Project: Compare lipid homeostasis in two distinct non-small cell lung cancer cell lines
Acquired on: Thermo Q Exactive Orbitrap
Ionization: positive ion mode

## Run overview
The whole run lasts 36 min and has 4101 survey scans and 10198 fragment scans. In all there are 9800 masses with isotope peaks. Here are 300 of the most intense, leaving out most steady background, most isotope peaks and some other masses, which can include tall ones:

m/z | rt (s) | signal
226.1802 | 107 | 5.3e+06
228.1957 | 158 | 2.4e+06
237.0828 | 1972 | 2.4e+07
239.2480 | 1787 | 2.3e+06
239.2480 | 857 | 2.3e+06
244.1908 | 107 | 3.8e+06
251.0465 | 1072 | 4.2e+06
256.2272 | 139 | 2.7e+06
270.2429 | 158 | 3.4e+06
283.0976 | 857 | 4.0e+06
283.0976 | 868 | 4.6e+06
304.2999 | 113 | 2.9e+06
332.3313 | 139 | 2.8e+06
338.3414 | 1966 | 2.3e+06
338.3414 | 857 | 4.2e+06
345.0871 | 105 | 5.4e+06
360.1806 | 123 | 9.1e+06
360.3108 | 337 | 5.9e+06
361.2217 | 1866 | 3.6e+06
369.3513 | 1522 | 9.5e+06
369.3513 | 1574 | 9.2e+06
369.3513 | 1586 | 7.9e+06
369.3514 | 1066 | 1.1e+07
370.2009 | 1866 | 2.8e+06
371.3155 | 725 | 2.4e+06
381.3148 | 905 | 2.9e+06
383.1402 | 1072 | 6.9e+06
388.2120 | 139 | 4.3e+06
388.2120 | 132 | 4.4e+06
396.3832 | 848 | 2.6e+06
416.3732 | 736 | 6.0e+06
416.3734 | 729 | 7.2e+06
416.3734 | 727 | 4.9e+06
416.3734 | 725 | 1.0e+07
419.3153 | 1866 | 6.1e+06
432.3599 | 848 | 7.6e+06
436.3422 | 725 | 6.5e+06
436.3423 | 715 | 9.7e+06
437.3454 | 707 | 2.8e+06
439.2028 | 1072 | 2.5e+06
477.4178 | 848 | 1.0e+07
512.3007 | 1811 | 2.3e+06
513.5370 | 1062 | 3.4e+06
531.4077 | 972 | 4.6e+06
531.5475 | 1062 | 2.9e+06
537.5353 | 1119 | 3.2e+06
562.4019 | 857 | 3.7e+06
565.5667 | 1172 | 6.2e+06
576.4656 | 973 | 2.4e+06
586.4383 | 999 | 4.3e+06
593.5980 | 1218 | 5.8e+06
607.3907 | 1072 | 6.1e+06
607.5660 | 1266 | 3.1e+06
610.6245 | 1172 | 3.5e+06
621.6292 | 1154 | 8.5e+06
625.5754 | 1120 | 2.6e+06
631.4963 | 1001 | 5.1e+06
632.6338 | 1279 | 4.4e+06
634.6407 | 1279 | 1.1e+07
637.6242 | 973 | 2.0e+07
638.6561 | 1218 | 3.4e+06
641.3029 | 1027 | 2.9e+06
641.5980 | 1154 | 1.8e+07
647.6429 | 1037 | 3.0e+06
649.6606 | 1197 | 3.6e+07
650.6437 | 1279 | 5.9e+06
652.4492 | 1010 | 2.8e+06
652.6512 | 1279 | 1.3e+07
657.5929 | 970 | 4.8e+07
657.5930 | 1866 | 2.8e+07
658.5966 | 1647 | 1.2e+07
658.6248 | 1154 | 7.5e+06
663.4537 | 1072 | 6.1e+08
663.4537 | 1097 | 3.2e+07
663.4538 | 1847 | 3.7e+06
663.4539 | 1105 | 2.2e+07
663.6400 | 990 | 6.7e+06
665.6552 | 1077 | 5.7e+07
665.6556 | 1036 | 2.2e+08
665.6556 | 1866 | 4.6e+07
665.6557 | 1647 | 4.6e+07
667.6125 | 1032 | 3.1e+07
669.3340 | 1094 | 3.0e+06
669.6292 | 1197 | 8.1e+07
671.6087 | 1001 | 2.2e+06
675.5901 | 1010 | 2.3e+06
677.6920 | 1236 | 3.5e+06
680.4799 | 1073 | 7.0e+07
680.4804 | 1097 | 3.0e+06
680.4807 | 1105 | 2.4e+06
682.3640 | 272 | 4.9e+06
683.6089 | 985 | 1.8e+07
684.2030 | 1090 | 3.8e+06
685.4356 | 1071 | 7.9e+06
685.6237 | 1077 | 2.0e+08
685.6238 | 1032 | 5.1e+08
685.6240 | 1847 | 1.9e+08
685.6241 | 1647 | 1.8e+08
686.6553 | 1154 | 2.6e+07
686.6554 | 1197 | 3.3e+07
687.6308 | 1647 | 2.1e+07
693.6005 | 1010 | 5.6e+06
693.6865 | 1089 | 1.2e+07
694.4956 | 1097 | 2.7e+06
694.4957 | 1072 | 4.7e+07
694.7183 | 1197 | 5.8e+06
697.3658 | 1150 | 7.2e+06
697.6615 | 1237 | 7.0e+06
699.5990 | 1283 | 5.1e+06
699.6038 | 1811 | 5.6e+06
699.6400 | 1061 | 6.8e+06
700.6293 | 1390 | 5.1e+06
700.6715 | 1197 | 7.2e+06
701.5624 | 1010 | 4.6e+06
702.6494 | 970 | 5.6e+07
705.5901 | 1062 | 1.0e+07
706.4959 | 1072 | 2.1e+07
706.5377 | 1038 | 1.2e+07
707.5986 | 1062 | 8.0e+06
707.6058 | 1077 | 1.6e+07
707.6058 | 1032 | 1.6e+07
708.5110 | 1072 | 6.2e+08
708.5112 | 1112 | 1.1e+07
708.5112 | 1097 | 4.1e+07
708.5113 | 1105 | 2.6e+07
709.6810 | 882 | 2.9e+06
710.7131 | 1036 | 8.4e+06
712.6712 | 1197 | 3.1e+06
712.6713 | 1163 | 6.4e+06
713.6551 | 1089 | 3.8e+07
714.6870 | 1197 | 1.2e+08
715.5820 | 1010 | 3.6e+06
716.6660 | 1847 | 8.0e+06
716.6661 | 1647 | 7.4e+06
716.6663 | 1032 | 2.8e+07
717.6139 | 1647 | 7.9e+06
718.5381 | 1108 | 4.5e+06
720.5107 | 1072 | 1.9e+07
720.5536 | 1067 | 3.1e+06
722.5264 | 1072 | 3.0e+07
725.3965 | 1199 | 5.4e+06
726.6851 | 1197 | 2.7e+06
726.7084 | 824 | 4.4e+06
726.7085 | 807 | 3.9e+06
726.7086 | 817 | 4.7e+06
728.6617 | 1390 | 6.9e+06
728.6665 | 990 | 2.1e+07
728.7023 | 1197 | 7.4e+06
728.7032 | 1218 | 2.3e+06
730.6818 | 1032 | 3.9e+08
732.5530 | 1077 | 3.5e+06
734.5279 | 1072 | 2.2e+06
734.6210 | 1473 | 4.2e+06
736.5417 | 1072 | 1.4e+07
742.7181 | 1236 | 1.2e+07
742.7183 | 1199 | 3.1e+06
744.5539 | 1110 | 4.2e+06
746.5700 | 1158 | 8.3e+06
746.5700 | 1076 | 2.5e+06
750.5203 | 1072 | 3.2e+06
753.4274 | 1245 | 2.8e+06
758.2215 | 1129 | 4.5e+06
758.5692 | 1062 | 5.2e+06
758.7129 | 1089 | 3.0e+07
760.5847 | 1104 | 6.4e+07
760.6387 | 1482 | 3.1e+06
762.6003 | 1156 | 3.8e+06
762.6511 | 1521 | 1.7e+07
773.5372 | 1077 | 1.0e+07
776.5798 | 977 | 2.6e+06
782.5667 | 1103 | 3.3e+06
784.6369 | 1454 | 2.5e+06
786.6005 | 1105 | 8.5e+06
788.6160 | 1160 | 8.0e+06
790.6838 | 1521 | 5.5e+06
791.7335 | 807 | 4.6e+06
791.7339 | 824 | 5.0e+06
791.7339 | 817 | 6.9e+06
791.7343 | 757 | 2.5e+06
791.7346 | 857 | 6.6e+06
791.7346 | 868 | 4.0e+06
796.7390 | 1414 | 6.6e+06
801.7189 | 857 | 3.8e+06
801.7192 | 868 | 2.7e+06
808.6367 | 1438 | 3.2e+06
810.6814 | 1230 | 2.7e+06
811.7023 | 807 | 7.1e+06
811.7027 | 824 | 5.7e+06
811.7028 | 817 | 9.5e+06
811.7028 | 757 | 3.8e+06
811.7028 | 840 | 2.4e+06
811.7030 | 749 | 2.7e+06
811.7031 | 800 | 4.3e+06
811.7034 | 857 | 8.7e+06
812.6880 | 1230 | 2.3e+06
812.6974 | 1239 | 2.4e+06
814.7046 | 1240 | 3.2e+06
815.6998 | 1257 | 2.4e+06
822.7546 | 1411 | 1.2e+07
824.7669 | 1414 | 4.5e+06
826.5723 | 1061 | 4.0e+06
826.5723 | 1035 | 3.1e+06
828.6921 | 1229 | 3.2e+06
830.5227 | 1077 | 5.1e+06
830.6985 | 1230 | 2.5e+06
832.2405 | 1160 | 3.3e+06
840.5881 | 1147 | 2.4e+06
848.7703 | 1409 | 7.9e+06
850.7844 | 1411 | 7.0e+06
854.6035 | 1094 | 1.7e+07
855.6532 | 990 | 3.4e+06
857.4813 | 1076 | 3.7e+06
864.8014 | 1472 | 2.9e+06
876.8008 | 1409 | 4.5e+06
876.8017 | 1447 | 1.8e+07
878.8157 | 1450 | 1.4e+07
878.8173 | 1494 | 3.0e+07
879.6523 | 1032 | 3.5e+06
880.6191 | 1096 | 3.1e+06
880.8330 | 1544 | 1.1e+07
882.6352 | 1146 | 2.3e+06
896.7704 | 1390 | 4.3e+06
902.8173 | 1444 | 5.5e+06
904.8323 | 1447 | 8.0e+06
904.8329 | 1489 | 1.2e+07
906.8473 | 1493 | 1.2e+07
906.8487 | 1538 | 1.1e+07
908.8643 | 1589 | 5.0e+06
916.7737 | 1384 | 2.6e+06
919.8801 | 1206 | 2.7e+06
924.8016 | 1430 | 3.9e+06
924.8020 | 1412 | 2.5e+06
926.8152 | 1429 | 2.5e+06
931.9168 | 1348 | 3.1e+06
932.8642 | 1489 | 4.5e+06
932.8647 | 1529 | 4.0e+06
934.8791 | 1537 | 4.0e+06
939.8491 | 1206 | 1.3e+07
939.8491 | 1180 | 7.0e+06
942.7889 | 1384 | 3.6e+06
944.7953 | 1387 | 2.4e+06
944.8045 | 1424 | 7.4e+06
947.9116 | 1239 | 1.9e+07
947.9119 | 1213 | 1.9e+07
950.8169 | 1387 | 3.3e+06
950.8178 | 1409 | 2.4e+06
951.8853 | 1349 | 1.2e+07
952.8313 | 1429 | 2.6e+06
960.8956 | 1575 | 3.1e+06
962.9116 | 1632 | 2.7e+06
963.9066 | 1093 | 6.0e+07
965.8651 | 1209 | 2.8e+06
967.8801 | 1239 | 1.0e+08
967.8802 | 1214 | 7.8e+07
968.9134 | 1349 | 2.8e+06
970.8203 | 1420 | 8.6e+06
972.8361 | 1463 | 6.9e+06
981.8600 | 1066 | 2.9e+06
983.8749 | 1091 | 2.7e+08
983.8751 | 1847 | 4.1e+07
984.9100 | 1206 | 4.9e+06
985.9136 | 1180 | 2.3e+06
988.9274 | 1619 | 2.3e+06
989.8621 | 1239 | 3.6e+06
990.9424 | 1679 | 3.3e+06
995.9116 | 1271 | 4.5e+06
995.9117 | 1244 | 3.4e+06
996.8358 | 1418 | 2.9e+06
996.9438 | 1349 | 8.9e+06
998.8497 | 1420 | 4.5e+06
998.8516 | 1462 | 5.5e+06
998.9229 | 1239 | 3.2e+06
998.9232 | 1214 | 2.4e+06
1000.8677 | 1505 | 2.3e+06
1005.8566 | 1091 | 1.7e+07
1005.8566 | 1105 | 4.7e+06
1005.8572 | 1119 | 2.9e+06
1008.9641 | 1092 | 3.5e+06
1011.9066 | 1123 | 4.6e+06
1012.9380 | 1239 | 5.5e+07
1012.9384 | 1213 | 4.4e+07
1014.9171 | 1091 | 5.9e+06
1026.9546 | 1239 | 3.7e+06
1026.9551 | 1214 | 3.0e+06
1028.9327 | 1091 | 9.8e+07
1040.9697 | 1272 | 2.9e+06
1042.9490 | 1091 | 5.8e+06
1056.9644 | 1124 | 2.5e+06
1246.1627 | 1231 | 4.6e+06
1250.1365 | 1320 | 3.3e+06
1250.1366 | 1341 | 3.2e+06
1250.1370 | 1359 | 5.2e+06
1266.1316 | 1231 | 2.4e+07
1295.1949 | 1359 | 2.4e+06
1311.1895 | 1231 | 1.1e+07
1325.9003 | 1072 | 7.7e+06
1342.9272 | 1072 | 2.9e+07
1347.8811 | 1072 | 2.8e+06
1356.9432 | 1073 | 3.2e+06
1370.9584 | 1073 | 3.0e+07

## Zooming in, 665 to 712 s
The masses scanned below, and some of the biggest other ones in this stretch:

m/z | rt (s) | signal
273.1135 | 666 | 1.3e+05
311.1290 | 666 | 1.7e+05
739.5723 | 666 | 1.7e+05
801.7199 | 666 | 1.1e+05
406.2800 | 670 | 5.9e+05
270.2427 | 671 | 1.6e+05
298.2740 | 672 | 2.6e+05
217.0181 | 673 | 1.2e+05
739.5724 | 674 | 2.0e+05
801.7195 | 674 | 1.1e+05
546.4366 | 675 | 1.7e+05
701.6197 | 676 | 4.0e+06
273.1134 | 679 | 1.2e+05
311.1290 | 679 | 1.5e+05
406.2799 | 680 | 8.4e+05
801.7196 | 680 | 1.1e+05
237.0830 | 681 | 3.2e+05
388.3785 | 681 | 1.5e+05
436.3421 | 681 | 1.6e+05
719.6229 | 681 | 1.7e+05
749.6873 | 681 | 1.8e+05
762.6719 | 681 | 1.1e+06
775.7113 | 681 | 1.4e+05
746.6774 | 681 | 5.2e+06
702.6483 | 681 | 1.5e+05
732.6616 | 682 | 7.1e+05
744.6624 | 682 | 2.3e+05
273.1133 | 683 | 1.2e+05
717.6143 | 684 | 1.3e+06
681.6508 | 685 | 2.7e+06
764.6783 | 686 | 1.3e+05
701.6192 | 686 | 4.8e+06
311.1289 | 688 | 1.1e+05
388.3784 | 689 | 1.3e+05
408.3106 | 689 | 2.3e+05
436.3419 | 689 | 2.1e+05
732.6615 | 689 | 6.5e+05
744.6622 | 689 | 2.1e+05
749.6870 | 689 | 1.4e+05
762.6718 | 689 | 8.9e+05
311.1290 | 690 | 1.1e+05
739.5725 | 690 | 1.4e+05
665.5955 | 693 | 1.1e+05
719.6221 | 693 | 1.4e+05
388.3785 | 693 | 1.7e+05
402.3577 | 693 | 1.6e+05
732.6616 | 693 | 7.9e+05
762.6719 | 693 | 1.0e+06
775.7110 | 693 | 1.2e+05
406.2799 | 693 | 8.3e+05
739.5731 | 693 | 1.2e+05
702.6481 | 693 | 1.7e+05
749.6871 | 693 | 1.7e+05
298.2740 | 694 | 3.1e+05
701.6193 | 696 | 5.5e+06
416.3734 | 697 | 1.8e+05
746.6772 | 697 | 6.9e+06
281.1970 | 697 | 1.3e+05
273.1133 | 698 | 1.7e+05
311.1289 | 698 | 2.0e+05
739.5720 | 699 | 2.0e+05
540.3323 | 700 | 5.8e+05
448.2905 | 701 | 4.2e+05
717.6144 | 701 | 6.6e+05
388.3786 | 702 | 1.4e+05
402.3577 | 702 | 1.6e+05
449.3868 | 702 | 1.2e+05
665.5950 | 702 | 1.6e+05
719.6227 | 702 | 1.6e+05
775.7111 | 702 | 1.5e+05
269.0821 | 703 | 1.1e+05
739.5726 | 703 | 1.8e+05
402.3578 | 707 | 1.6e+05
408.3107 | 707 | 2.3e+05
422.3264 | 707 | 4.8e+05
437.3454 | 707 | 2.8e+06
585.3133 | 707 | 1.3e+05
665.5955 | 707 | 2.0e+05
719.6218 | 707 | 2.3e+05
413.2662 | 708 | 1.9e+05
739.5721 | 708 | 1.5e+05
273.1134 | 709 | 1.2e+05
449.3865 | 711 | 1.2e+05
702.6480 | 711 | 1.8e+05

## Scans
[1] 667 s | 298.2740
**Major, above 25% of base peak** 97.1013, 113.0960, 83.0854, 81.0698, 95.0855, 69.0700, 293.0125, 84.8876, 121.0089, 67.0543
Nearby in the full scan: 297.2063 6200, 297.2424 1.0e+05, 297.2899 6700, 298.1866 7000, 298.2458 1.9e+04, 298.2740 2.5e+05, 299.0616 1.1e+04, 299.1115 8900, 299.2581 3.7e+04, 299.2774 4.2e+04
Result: Composition C18H36NO2+; not identified further.
Peak formulas, by exact mass:
  67.0543 = C5H7+
  69.0700 = C5H9+
  81.0698 = C6H9+
  83.0854 = C6H11+
  95.0855 = C7H11+
  97.1013 = C7H13+
  113.0960 = C7H13O+

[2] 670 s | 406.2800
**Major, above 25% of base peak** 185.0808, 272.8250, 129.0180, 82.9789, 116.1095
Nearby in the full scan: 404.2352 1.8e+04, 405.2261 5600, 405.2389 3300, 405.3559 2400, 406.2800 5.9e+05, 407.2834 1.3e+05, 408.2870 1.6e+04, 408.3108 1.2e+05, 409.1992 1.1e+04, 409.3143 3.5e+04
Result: Composition C20H40NO7+; not identified further. This scan alone may not settle the call. Much of the strong signal is not assigned to this ion.

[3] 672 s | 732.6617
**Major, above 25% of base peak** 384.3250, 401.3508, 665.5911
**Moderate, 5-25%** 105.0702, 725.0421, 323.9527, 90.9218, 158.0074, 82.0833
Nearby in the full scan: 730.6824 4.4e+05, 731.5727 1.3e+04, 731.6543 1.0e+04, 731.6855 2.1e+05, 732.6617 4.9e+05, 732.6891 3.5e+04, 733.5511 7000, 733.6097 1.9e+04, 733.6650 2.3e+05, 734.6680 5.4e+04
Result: Fragments with one fitting formula: 105.0702 C8H9+. Formula candidates: C43H91NO5P+, score 0.20.

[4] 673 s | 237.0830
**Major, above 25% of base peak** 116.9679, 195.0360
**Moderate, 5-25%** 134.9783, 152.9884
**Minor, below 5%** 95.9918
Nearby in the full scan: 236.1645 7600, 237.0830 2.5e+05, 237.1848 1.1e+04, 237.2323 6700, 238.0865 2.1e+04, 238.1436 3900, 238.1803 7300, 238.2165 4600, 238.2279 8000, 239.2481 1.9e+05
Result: Likely inorganic or metal-containing ion.

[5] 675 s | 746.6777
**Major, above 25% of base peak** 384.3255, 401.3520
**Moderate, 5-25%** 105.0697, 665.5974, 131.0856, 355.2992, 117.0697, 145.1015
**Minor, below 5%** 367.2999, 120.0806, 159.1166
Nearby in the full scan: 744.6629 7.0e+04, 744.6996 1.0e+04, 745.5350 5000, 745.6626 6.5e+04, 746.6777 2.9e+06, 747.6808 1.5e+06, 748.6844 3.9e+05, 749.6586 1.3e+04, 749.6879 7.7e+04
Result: Fragments with one fitting formula: 145.1015 C11H13+, 131.0856 C10H11+, 117.0697 C9H9+, 105.0697 C8H9+.

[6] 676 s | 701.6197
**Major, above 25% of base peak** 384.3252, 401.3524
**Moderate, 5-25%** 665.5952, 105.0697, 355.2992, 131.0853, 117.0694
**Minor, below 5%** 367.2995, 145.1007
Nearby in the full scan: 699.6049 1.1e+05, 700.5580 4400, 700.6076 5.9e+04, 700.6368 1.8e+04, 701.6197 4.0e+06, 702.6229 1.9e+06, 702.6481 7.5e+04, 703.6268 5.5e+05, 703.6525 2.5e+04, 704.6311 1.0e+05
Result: [M+H]+ of C44H80N2O4; a weak lead is CCCCCCC(O)CCCCCCCCCCC(=O)NCc1cccc(CNC(=O)CCCCCCCCCCC(O)CCCCCC)c1 or something close to it.
Peak formulas, by exact mass:
  105.0697 = C8H9+
  117.0694 = C9H9+
  131.0853 = C10H11+
  355.2992 = C25H39O+
  384.3252 = C26H42NO+
  401.3524 = C26H45N2O+
  665.5952 = C44H77N2O2+

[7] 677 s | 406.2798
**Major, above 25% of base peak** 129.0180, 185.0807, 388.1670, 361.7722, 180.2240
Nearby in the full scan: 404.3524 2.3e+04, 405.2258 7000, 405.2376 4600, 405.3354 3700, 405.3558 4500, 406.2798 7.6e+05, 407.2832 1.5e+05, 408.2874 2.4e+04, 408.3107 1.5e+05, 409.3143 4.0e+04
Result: Likely formula C20H36O7 ([M+NH4]+, ion C20H40NO7+). Likely class: Carboxylic acids and derivatives. This scan alone may not settle the call.
Possible structures for C20H36O7 [M+NH4]+ (probability):
  CCCCCCOC(=O)C(O)(CC(=O)OCCCC)CC(=O)OCCCC (25%)
  CCCCCCOC(=O)CC(O)(CC(=O)OCCCC)C(=O)OCCCC (in silico) (13%)
  tributyl 2-ethoxypropane-1,2,3-tricarboxylate, CCCCOC(=O)CC(CC(=O)OCCCC)(OCC)C(=O)OCCCC (3%)
  none of these (59%)
Peak formulas, by exact mass:
  129.0180 = C5H5O4+
  185.0807 = C9H13O4+

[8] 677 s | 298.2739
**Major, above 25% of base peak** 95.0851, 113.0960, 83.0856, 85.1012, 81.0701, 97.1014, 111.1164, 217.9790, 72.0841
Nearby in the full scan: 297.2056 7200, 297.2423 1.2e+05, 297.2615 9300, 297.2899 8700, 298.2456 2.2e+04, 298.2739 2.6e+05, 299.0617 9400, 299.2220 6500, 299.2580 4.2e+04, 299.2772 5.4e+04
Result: Composition C18H36NO2+; not identified further.
Peak formulas, by exact mass:
  81.0701 = C6H9+
  83.0856 = C6H11+
  85.1012 = C6H13+
  95.0851 = C7H11+
  97.1014 = C7H13+
  111.1164 = C8H15+
  113.0960 = C7H13O+

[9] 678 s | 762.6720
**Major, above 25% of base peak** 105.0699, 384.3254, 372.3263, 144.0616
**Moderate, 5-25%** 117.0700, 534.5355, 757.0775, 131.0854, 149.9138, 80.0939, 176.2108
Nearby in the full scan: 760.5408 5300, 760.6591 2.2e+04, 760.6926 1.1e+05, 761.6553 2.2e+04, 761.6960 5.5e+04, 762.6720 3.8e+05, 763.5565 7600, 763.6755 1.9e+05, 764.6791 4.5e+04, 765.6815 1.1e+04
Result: Fragments with one fitting formula: 131.0854 C10H11+, 117.0700 C9H9+, 105.0699 C8H9+.

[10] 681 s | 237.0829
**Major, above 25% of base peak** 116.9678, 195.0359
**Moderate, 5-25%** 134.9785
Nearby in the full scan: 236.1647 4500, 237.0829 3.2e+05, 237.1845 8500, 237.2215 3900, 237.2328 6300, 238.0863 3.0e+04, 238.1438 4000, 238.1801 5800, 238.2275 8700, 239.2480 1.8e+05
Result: Likely inorganic or metal-containing ion.

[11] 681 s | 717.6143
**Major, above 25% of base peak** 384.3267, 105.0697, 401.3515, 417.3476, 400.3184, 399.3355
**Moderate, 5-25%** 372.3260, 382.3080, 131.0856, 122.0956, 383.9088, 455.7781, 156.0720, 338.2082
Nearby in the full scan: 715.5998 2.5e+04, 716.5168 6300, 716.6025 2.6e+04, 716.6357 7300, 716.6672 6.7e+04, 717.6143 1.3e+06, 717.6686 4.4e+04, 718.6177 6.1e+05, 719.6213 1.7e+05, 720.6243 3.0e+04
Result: Fragments with one fitting formula: 131.0856 C10H11+, 122.0956 C8H12N+, 105.0697 C8H9+. Formula candidates: C44H81N2O5+, score 0.32.

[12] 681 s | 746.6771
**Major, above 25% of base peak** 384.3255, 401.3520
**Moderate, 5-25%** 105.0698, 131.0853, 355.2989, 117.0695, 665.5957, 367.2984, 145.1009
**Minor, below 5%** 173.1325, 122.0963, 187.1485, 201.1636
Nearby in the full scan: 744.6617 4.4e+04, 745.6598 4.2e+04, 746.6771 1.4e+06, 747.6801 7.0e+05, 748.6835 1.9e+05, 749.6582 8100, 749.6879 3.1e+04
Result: Fragments with one fitting formula: 145.1009 C11H13+, 131.0853 C10H11+, 117.0695 C9H9+, 105.0698 C8H9+. Formula candidates: C46H88N3O4+, score 0.27.

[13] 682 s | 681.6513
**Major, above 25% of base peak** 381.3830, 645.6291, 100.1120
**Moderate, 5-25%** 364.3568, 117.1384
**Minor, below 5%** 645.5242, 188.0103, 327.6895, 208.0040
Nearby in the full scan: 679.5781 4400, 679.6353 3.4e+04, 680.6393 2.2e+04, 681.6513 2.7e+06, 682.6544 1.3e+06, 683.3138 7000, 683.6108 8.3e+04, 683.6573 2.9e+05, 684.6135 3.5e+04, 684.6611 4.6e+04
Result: [M+H]+ of C42H84N2O4; a weak lead is CCCCCCC(O)CCCCCCCCCCC(=O)NCCCCCCNC(=O)CCCCCCCCCCC(O)CCCCCC or something close to it.
Peak formulas, by exact mass:
  100.1120 = C6H14N+
  117.1384 = C6H17N2+
  364.3568 = C24H46NO+
  381.3830 = C24H49N2O+
  645.6291 = C42H81N2O2+

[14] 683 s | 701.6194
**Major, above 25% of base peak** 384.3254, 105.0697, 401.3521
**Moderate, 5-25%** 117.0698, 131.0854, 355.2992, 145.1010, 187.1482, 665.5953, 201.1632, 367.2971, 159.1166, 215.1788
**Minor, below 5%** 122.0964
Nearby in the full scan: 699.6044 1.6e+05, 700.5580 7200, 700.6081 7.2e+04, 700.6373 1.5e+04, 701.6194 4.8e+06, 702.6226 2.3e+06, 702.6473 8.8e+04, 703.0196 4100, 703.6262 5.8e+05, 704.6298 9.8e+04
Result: [M+H]+ of C44H80N2O4; a weak lead is CCCCCCC(O)CCCCCCCCCCC(=O)NCc1cccc(CNC(=O)CCCCCCCCCCC(O)CCCCCC)c1 or something close to it. Likely class: Fatty Acyls.
Peak formulas, by exact mass:
  105.0697 = C8H9+
  117.0698 = C9H9+
  122.0964 = C8H12N+
  131.0854 = C10H11+
  145.1010 = C11H13+
  159.1166 = C12H15+
  187.1482 = C14H19+
  201.1632 = C15H21+
  215.1788 = C16H23+
  355.2992 = C25H39O+
  384.3254 = C26H42NO+
  401.3521 = C26H45N2O+
  665.5953 = C44H77N2O2+

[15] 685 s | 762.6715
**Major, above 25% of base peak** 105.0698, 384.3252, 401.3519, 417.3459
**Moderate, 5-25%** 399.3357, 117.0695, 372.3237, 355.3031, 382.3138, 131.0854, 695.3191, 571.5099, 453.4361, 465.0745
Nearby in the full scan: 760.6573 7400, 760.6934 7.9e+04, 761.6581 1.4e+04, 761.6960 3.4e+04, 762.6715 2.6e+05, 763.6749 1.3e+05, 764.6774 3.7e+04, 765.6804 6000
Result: Fragments with one fitting formula: 131.0854 C10H11+, 117.0695 C9H9+, 105.0698 C8H9+.

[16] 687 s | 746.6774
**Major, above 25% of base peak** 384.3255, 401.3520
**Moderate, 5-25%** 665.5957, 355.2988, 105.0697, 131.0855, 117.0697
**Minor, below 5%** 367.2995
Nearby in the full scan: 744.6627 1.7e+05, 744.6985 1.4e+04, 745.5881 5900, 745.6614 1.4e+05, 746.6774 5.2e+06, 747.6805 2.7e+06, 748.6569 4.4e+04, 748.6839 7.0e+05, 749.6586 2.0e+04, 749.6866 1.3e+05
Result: Fragments with one fitting formula: 131.0855 C10H11+, 117.0697 C9H9+, 105.0697 C8H9+. Formula candidates: C46H88N3O4+, score 0.13.

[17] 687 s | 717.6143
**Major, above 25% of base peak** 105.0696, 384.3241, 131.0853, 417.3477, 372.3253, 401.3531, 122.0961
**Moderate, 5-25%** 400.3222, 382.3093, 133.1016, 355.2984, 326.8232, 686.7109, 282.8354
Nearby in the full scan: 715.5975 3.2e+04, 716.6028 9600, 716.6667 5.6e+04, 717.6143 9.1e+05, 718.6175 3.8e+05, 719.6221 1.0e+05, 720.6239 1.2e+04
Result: Fragments with one fitting formula: 133.1016 C10H13+, 131.0853 C10H11+, 122.0961 C8H12N+, 105.0696 C8H9+. Formula candidates: C44H81N2O5+, score 0.50.

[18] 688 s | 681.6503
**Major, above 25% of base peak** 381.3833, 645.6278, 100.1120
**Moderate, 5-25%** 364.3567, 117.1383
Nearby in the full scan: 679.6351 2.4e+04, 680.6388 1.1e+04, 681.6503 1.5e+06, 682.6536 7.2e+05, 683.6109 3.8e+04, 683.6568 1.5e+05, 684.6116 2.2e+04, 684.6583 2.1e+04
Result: [M+H]+ of C42H84N2O4; a weak lead is CCCCCCC(O)CCCCCCCCCCC(=O)NCCCCCCNC(=O)CCCCCCCCCCC(O)CCCCCC or something close to it. Likely class: Fatty Acyls.
Peak formulas, by exact mass:
  100.1120 = C6H14N+
  117.1383 = C6H17N2+
  364.3567 = C24H46NO+
  381.3833 = C24H49N2O+
  645.6278 = C42H81N2O2+

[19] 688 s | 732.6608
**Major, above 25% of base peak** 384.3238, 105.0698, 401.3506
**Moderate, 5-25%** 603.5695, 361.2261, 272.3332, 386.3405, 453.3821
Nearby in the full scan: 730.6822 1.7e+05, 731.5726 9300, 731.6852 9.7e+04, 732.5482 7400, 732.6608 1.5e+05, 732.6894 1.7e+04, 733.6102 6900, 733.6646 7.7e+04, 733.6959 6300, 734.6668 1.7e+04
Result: Fragments with one fitting formula: 105.0698 C8H9+. Formula candidates: C45H86N3O4+, score 0.16.

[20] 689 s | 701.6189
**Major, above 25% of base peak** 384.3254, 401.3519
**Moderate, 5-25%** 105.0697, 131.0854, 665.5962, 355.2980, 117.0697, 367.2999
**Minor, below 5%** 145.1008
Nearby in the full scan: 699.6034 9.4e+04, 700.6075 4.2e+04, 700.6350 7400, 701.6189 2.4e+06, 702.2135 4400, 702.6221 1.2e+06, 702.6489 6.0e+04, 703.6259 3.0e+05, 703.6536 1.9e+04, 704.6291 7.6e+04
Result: [M+H]+ of C44H80N2O4; a weak lead is CCCCCCC(O)CCCCCCCCCCC(=O)NCc1cccc(CNC(=O)CCCCCCCCCCC(O)CCCCCC)c1 or something close to it. Likely class: Fatty Acyls.
Peak formulas, by exact mass:
  105.0697 = C8H9+
  117.0697 = C9H9+
  131.0854 = C10H11+
  355.2980 = C25H39O+
  367.2999 = C26H39O+
  384.3254 = C26H42NO+
  401.3519 = C26H45N2O+
  665.5962 = C44H77N2O2+

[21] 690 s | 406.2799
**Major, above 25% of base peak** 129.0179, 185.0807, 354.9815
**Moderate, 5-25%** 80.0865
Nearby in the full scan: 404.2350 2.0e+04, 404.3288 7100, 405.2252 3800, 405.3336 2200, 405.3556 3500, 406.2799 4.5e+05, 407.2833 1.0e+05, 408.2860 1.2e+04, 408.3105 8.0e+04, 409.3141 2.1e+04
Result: Best ion formula, uncertain: C20H40NO7+. This scan alone may not settle the call.
Possible structures for C20H36O7 [M+NH4]+ (probability):
  CCCCCCCCCCCCOC(=O)CC(O)(CC(=O)OCC)C(=O)O (15%)
  2-hydroxy-2-(2-oxo-2-tetradecoxyethyl)butanedioic acid, CCCCCCCCCCCCCCOC(=O)CC(O)(CC(=O)O)C(=O)O (4%)
  CCCCCCCCCOC(=O)CC(O)(CC(=O)OCCCCC)C(=O)O (3%)
  CCCCCCOC(=O)C(O)(CC(=O)OCCCC)CC(=O)OCCCC (3%)
  CCCCCCCCCCOC(=O)CC(O)(CC(=O)OCCCC)C(=O)O (3%)
  none of these (72%)
Peak formulas, by exact mass:
  129.0179 = C5H5O4+
  185.0807 = C9H13O4+

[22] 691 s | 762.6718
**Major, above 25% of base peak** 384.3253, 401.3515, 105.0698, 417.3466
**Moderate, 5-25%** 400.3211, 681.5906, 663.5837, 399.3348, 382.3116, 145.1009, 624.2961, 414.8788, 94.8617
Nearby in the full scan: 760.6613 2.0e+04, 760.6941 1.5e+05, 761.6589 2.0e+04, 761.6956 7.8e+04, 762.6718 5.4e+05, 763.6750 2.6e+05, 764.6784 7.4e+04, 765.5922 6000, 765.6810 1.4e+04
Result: Fragments with one fitting formula: 145.1009 C11H13+, 105.0698 C8H9+.

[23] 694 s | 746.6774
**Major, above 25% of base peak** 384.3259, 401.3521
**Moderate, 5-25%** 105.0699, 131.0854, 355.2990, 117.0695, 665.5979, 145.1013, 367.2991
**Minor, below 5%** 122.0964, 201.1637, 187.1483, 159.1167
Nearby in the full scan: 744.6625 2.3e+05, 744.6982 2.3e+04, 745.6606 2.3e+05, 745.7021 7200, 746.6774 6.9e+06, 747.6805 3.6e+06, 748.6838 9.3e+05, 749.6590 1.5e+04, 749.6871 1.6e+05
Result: Fragments with one fitting formula: 145.1013 C11H13+, 131.0854 C10H11+, 117.0695 C9H9+, 105.0699 C8H9+. Formula candidates: C46H88N3O4+, score 0.19.

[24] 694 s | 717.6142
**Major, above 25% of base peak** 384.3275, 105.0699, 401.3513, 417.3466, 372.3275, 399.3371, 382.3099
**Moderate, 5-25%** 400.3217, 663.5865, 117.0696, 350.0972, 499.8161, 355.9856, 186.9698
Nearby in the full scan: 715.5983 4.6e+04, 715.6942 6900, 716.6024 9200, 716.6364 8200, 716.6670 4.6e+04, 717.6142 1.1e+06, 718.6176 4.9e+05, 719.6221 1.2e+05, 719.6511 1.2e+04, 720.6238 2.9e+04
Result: Fragments with one fitting formula: 117.0696 C9H9+, 105.0699 C8H9+.

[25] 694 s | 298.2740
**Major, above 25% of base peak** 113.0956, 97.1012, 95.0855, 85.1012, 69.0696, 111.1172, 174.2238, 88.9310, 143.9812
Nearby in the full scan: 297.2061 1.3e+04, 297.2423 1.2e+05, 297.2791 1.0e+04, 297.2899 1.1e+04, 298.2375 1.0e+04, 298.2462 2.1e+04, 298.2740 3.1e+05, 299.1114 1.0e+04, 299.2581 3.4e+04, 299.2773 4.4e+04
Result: Composition C18H36NO2+; not identified further.
Peak formulas, by exact mass:
  69.0696 = C5H9+
  85.1012 = C6H13+
  95.0855 = C7H11+
  97.1012 = C7H13+
  111.1172 = C8H15+
  113.0956 = C7H13O+

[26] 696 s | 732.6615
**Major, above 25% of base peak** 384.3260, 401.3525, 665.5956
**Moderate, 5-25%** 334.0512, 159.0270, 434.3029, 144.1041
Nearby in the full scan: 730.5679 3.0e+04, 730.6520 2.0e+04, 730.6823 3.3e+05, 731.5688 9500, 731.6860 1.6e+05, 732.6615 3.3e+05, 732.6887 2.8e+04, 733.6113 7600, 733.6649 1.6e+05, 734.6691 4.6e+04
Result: Formula candidates: C45H86N3O4+, score 0.10.

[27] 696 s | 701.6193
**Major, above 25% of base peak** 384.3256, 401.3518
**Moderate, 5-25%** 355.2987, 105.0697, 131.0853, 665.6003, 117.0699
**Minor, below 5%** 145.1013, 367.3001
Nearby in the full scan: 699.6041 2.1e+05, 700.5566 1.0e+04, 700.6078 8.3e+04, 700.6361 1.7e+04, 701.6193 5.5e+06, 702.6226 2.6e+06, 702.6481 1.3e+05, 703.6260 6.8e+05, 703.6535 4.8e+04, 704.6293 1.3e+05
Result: [M+H]+ of C44H80N2O4; a weak lead is CCCCCCC(O)CCCCCCCCCCC(=O)NCc1cccc(CNC(=O)CCCCCCCCCCC(O)CCCCCC)c1 or something close to it.
Peak formulas, by exact mass:
  105.0697 = C8H9+
  117.0699 = C9H9+
  131.0853 = C10H11+
  355.2987 = C25H39O+
  384.3256 = C26H42NO+
  401.3518 = C26H45N2O+

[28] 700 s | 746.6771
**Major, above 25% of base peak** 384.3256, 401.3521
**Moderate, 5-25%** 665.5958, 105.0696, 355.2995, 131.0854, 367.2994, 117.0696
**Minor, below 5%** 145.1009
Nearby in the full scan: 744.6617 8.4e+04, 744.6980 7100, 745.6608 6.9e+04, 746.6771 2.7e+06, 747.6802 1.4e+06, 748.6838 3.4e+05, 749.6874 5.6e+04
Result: Fragments with one fitting formula: 131.0854 C10H11+, 117.0696 C9H9+, 105.0696 C8H9+. Formula candidates: C46H88N3O4+, score 0.31.

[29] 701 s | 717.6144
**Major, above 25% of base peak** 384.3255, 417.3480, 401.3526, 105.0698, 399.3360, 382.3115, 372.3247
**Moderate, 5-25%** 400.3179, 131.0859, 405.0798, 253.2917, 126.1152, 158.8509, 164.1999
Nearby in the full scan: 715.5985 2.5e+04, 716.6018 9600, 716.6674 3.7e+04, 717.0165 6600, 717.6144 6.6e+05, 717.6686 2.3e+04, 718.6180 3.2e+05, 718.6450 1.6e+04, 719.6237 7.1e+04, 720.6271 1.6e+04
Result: Fragments with one fitting formula: 131.0859 C10H11+, 105.0698 C8H9+. Formula candidates: C44H81N2O5+, score 0.31.

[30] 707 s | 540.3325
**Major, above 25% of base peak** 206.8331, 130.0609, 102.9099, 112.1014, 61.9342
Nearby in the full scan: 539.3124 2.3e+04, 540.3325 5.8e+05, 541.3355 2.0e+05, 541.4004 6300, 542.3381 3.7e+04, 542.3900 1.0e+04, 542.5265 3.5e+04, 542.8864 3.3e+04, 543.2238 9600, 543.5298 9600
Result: Best ion formula, uncertain: C33H42N5O2+. Much of the strong signal is not assigned to this ion.

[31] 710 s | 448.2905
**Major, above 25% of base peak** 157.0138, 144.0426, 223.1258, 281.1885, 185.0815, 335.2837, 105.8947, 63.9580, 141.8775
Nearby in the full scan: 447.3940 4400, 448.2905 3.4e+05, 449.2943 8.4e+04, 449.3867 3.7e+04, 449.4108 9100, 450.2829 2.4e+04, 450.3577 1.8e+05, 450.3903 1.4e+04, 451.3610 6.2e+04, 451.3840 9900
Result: Best ion formula, uncertain: C22H42NO8+. This scan alone may not settle the call. Much of the strong signal is not assigned to this ion.

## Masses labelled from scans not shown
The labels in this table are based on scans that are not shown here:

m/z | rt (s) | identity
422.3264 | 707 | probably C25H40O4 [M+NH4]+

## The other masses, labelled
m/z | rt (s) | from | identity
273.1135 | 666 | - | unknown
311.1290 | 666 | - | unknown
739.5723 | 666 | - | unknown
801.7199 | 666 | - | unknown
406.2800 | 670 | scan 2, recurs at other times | probably C20H40NO7+ (the spectrum may be mixed) (perhaps background, or a peak's tail)
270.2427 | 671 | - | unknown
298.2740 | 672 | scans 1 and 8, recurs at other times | C18H36NO2+ (perhaps background, or a peak's tail)
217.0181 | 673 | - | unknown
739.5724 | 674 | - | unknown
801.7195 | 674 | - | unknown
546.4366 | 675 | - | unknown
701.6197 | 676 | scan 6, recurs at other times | tentatively CCCCCCC(O)CCCCCCCCCCC(=O)NCc1cccc(CNC(=O)CCCCCCCCCCC(O)CCCCCC)c1 or an isomer, C44H80N2O4 [M+H]+, usually a lab contaminant (perhaps background, or a peak's tail)
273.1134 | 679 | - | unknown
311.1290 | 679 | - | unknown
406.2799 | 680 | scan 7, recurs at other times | probably C20H36O7 [M+NH4]+ (perhaps background, or a peak's tail)
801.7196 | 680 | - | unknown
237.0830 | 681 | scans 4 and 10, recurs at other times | probably an inorganic or metal-containing ion (perhaps background, or a peak's tail)
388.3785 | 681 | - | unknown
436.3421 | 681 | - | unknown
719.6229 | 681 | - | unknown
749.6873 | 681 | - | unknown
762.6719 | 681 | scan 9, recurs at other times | unknown (perhaps background, or a peak's tail)
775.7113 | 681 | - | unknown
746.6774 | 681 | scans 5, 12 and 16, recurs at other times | unknown (perhaps background, or a peak's tail)
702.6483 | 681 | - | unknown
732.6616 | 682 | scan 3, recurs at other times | unknown (perhaps background, or a peak's tail)
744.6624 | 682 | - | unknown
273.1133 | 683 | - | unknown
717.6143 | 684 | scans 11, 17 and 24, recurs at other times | unknown (perhaps background, or a peak's tail)
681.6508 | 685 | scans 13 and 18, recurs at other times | tentatively CCCCCCC(O)CCCCCCCCCCC(=O)NCCCCCCNC(=O)CCCCCCCCCCC(O)CCCCCC or an isomer, C42H84N2O4 [M+H]+, usually a lab contaminant (perhaps background, or a peak's tail)
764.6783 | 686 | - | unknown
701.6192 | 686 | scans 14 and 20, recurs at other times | tentatively CCCCCCC(O)CCCCCCCCCCC(=O)NCc1cccc(CNC(=O)CCCCCCCCCCC(O)CCCCCC)c1 or an isomer, C44H80N2O4 [M+H]+, usually a lab contaminant (perhaps background, or a peak's tail)
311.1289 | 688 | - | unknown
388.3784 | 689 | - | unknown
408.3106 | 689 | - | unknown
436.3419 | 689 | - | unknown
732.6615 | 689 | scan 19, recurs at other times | unknown (perhaps background, or a peak's tail)
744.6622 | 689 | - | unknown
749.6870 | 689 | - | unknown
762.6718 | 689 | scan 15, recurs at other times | unknown (perhaps background, or a peak's tail)
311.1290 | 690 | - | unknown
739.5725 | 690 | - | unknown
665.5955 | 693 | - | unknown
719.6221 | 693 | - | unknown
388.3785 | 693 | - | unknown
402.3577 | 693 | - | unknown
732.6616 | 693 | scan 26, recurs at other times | unknown (perhaps background, or a peak's tail)
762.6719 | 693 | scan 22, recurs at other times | unknown (perhaps background, or a peak's tail)
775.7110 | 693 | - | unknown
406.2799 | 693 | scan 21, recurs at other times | tentatively C20H40NO7+ (perhaps background, or a peak's tail)
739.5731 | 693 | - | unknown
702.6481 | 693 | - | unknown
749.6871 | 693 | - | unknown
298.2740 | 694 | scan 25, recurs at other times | C18H36NO2+ (perhaps background, or a peak's tail)
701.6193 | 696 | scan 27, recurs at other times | tentatively CCCCCCC(O)CCCCCCCCCCC(=O)NCc1cccc(CNC(=O)CCCCCCCCCCC(O)CCCCCC)c1 or an isomer, C44H80N2O4 [M+H]+, usually a lab contaminant (perhaps background, or a peak's tail)
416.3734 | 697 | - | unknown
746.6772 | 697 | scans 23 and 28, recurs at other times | unknown (perhaps background, or a peak's tail)
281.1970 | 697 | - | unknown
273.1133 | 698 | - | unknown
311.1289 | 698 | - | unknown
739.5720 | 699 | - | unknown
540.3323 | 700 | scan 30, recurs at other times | tentatively C33H42N5O2+ (the spectrum may be mixed) (perhaps background, or a peak's tail)
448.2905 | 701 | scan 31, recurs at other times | tentatively C22H42NO8+ (the spectrum may be mixed) (perhaps background, or a peak's tail)
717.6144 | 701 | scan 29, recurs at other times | unknown (perhaps background, or a peak's tail)
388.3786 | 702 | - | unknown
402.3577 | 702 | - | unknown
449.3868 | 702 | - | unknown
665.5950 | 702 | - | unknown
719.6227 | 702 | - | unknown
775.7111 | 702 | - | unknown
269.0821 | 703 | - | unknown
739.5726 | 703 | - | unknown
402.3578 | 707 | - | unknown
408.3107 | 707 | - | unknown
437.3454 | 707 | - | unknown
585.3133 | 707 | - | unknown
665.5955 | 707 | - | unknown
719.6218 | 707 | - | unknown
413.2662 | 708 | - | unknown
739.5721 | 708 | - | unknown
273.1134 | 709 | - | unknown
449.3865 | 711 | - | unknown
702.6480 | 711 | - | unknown